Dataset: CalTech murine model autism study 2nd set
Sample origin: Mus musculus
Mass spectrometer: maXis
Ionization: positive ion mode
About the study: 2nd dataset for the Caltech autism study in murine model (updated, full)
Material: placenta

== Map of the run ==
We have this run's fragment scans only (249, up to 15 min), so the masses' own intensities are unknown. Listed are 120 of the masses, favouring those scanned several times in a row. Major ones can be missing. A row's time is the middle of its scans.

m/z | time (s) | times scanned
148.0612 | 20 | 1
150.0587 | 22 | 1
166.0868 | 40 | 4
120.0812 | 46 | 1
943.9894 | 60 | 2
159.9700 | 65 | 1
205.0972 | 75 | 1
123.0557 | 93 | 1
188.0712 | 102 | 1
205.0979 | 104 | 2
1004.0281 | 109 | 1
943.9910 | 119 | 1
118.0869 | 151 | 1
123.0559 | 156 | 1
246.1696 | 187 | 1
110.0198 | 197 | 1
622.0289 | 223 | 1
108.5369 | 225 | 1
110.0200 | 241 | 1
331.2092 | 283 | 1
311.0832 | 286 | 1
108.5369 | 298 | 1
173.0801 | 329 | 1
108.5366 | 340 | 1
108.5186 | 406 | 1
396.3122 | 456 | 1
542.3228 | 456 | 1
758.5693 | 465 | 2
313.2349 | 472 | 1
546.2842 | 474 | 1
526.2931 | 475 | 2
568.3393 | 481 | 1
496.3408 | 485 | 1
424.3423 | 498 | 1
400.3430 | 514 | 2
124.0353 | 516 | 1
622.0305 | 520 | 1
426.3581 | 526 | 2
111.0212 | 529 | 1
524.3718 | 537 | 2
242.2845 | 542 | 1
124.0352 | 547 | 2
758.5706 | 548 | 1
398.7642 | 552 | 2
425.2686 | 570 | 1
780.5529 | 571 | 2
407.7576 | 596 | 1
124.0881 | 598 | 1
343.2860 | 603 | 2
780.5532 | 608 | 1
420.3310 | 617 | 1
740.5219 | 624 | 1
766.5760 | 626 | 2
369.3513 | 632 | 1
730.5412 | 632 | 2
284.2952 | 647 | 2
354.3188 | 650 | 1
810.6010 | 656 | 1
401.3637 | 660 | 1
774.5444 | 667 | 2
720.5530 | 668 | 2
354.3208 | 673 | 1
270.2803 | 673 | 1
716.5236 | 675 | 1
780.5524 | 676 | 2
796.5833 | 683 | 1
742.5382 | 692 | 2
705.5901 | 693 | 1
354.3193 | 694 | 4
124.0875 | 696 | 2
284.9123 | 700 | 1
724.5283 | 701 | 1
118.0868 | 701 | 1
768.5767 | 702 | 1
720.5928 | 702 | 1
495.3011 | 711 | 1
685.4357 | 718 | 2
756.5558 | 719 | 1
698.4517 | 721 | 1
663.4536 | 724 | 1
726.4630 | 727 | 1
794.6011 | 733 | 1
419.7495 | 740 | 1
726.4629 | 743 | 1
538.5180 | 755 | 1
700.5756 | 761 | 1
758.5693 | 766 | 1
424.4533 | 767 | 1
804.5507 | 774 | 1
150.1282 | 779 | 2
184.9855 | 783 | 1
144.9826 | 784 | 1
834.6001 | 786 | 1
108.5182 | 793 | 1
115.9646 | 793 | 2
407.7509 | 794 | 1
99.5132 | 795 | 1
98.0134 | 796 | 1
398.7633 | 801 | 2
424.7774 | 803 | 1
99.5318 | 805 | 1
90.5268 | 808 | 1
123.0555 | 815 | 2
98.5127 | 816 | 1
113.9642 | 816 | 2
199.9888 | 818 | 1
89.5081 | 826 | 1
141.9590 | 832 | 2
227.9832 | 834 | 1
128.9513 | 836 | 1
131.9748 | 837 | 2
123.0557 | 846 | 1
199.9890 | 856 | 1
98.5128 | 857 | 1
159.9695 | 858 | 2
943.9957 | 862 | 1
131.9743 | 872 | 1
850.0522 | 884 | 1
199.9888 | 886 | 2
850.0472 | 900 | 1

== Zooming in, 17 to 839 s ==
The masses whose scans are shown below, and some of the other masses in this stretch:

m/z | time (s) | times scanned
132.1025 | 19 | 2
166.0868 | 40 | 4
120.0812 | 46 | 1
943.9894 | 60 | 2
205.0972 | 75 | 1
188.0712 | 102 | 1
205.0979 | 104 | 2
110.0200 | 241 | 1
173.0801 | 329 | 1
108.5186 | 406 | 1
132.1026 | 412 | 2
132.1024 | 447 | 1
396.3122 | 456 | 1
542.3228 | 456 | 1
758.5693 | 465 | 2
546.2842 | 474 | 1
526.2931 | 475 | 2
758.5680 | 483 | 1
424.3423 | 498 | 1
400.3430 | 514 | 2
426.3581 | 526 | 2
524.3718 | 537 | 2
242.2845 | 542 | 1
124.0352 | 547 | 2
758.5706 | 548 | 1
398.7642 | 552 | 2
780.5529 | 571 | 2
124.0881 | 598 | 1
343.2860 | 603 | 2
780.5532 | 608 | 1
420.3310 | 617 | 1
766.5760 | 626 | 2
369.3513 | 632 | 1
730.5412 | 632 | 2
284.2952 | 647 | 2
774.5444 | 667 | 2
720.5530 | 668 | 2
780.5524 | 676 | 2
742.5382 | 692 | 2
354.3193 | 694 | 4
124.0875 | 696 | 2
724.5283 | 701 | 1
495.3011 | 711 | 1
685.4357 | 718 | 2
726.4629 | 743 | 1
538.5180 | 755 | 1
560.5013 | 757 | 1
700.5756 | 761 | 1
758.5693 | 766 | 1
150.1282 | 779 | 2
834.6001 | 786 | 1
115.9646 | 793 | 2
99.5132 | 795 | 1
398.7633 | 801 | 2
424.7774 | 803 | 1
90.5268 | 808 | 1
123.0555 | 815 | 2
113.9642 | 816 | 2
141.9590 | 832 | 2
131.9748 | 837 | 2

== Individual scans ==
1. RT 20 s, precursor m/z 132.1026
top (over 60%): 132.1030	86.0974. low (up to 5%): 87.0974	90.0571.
C6H14NO2+; most likely C6H13NO2 as [M+H]+. No structure assigned. Estimated probability 0.99. Likely class: Carboxylic acids and derivatives.
Peaks:
132.1030: precursor
86.0974: C5H12N+ (CH2O2 lost)
Structure candidates for C6H13NO2 [M+H]+, most likely first:
2-(propylamino)propanoic acid, CCCNC(C)C(=O)O 10%
Leucine, CC(C)CC(N)C(=O)O 9%
other 81%

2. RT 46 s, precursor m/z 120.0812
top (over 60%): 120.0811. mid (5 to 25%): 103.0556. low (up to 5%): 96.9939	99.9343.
Ion formula C8H10N+; adduct and structure open. May be an in-source fragment. Estimated probability 0.98.
Peaks:
120.0811: precursor
103.0556: C8H7+ (NH3 lost)

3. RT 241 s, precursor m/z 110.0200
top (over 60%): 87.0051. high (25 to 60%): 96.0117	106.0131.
Likely inorganic or metal-containing ion. A better scan would help confirm this. Estimated probability 0.75.

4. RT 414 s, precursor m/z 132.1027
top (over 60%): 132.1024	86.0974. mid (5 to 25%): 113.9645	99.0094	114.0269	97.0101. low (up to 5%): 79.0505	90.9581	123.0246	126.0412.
C6H14NO2+; most likely C6H13NO2 as [M+H]+. No structure assigned. Estimated probability 0.96. Likely class: Carboxylic acids and derivatives.
Peaks:
132.1024: precursor
86.0974: C5H12N+ (CH2O2 lost)
Structure candidates for C6H13NO2 [M+H]+, most likely first:
Leucine, CC(C)CC(N)C(=O)O 33%
Isoleucine, CCC(C)C(N)C(=O)O 4%
other 63%

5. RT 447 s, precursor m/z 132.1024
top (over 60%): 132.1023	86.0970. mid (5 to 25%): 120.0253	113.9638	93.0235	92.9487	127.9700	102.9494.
Ion formula C6H14NO2+; adduct and structure open. A better scan would help confirm this.

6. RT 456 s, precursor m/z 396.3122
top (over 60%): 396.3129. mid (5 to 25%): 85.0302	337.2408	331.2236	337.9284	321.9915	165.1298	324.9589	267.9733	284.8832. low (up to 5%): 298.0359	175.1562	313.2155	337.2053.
Ion formula probably C23H42NO4+.

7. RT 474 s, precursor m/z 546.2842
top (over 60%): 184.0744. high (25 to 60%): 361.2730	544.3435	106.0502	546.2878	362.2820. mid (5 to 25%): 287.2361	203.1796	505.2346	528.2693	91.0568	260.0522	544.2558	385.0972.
A weak lead: LPS 20:4, C26H44NO9P, [M+H]+. Estimated probability 0.56.
Peaks:
546.2878: precursor
528.2693: C26H43NO8P+ (H2O lost)
362.2820: C19H41NO3P+ (C7H4O6 lost)
361.2730: C23H37O3+ (C3H8NO6P lost)
287.2361: C20H31O+
260.0522: C6H15NO8P+
203.1796: C15H23+
184.0744: C5H15NO4P+
106.0502: C3H8NO3+

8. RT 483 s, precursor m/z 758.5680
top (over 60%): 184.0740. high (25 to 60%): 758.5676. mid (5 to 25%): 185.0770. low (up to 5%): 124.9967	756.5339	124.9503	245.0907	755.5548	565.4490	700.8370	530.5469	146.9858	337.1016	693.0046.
Ion formula C42H81NO8P+; adduct and structure open. Estimated probability 1.00. Likely class: Glycerophospholipids.
Peaks:
758.5676: precursor
184.0740: C5H15NO4P+

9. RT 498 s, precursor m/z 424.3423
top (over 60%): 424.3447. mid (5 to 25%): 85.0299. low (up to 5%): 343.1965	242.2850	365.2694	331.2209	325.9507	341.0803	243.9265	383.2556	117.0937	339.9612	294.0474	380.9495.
Ion formula probably C25H46NO4+.

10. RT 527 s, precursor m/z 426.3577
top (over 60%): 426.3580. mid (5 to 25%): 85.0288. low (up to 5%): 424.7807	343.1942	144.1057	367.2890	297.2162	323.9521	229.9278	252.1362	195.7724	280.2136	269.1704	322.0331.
Ion formula C25H48NO4+; adduct and structure open.

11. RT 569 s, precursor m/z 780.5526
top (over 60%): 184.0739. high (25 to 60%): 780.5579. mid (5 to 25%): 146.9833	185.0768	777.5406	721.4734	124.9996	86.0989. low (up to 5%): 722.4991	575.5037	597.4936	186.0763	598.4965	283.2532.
C44H79NO8P+; most likely C44H78NO8P as [M+H]+. No structure assigned. Estimated probability 0.94. Likely class: Glycerophospholipids.
Peaks:
780.5579: precursor
575.5037: C37H67O4+
184.0739: C5H15NO4P+
146.9833: C4H4O4P+
124.9996: C2H6O4P+

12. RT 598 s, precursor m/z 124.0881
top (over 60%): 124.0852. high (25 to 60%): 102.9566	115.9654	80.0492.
Ion formula probably C6H10N3+. A better scan would help confirm this.

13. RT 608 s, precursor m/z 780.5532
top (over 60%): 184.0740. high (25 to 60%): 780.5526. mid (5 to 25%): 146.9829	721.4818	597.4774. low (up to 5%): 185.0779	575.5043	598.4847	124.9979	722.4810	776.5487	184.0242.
Ion formula probably C42H80NNaO8P+. Estimated probability 0.62. Likely class: Glycerophospholipids.
Peaks:
780.5526: precursor
721.4818: C39H71NaO8P+ (C3H9N lost)
146.9829: C2H5NaO4P+

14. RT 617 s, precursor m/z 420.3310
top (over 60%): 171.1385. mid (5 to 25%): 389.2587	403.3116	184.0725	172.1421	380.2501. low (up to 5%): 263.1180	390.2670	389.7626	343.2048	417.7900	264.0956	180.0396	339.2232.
[M+NH4]+ of C22H42O6; probably Triethylene glycol bis(2-ethylhexanoate), CCCCC(CC)C(=O)OCCOCCOCCOC(=O)C(CC)CCCC or a near isomer. Estimated probability 0.76.
Peaks:
171.1385: C10H19O2+
Structure candidates for C22H42O6 [M+NH4]+, most likely first:
Triethylene glycol bis(2-ethylhexanoate), CCCCC(CC)C(=O)OCCOCCOCCOC(=O)C(CC)CCCC 47%
2-[2-(2-octanoyloxyethoxy)ethoxy]ethyl octanoate, CCCCCCCC(=O)OCCOCCOCCOC(=O)CCCCCCC 4%
other 49%

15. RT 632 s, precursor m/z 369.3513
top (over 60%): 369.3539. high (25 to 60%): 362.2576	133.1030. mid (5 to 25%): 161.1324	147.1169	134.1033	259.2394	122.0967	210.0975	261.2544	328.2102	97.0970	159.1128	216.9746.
Ion formula C27H45+; adduct and structure open. A better scan would help confirm this. Much of the strong signal is not assigned to this ion.

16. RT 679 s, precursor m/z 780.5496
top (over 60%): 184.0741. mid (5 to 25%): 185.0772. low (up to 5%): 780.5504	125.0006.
A weak lead: PC 36:5, C44H78NO8P, [M+H]+. A better scan would help confirm this. Estimated probability 0.50.
Peaks:
780.5504: precursor
184.0741: C5H15NO4P+

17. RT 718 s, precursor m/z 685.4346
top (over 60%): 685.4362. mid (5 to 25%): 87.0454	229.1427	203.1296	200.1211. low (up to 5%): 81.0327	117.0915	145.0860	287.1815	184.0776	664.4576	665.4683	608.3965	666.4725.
Ion formula probably C42H63NaO4P+. This ion alone may not settle the call.

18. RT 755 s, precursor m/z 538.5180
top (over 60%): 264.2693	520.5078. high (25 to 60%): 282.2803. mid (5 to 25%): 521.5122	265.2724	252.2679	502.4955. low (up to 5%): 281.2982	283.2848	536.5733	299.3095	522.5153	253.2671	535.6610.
ceramide; Cer 18:1;O2/16:0; C34H67NO3; [M+H]+.
Peaks:
520.5078: C34H66NO2+ (H2O lost)
502.4955: C34H64NO+ (2 H2O lost)
282.2803: C18H36NO+
264.2693: C18H34N+
252.2679: C17H34N+

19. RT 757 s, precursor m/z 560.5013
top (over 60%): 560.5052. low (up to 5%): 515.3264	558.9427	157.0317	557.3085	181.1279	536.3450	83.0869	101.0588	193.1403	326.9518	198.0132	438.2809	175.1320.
Appears at about the same time as scan 18, and together they fit one molecule, C34H67NO3, as [M+H]+ there and [M+Na]+ here. So this ion is probably C34H67NNaO3+.

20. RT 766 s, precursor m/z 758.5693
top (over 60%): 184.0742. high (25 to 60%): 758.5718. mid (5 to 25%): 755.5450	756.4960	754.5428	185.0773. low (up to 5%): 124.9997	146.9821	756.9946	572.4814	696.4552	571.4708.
A weak lead: PC 34:2, C42H80NO8P, [M+H]+. Estimated probability 0.52.
Peaks:
758.5718: precursor
184.0742: C5H15NO4P+
124.9997: C2H6O4P+

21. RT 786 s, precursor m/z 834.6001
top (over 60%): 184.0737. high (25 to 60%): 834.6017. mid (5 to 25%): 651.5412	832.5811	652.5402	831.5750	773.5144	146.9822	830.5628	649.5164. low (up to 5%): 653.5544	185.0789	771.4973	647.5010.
Likely the lipid PC 40:6 (C48H84NO8P, [M+H]+). Estimated probability 0.89.
Peaks:
834.6017: precursor
647.5010: C36H72O7P+ (C12H13NO lost)
184.0737: C5H15NO4P+

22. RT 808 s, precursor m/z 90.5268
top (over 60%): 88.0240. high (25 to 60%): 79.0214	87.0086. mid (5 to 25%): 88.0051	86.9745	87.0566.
No annotation.

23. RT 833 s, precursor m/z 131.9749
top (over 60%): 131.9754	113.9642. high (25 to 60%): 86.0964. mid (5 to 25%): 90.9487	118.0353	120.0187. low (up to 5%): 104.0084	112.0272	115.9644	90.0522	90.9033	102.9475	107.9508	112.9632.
Likely inorganic or metal-containing ion. Estimated probability 0.80.

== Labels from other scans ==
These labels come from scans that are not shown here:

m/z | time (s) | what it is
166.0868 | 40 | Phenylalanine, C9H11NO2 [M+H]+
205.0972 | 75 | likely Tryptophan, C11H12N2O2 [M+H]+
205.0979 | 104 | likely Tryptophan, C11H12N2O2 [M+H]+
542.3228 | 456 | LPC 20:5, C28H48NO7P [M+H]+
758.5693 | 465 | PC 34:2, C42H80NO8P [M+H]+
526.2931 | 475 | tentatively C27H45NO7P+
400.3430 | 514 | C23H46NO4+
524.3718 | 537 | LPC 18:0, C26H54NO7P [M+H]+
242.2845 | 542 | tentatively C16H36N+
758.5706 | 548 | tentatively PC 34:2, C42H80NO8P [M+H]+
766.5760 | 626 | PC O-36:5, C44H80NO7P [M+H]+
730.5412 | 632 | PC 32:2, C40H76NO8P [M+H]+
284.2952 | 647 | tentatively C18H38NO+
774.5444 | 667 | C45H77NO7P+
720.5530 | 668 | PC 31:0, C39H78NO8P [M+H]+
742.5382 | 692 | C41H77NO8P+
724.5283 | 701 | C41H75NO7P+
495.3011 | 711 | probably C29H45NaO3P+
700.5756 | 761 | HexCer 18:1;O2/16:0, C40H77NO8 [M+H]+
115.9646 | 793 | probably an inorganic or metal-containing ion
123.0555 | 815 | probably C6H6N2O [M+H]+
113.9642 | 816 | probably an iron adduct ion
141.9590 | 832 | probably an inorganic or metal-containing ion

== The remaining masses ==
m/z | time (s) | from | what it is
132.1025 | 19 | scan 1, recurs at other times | probably C6H13NO2 [M+H]+ (perhaps background, or a peak's tail)
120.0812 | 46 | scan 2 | C8H10N+
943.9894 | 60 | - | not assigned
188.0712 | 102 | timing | probably [M+H-NH3]+ of the molecule that gives 205.0979 (likely Tryptophan)
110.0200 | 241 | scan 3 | probably an inorganic or metal-containing ion
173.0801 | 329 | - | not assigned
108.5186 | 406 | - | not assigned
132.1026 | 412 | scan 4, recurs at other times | probably C6H13NO2 [M+H]+ (perhaps background, or a peak's tail)
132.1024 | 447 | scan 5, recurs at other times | probably C6H14NO2+ (perhaps background, or a peak's tail)
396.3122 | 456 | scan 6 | tentatively C23H42NO4+
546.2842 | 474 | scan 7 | tentatively LPS 20:4, C26H44NO9P [M+H]+
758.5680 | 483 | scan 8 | C42H81NO8P+
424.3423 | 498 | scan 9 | tentatively C25H46NO4+
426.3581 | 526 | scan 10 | probably C25H48NO4+
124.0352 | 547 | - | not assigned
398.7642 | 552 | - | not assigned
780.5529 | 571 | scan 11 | probably C44H78NO8P [M+H]+
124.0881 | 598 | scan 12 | tentatively C6H10N3+
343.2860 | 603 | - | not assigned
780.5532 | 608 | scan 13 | tentatively C42H80NNaO8P+
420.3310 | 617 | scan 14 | likely Triethylene glycol bis(2-ethylhexanoate) or an isomer, C22H42O6 [M+NH4]+, usually a lab contaminant
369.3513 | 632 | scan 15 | probably C27H45+ (the spectrum may be mixed)
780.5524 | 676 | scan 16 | tentatively PC 36:5, C44H78NO8P [M+H]+
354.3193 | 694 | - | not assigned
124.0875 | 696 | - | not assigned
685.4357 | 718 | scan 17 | tentatively C42H63NaO4P+
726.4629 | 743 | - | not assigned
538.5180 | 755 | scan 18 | Cer 18:1;O2/16:0, C34H67NO3 [M+H]+
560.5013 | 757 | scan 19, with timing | probably [M+Na]+ of the molecule that gives 538.5180 (Cer 18:1;O2/16:0)
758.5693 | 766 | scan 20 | tentatively PC 34:2, C42H80NO8P [M+H]+
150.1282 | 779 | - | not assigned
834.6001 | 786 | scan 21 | likely PC 40:6, C48H84NO8P [M+H]+
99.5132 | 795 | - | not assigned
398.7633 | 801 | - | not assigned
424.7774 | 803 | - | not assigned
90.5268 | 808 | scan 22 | not assigned
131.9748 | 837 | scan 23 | probably an inorganic or metal-containing ion

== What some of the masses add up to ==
- At 104 s, 2 masses probably come from one molecule, likely Tryptophan (C11H12N2O2): 205.0979 [M+H]+ and 188.0712 [M+H-NH3]+.
- At 755 s, 2 masses probably come from one molecule, Cer 18:1;O2/16:0 (C34H67NO3): 538.5180 [M+H]+ and 560.5013 [M+Na]+.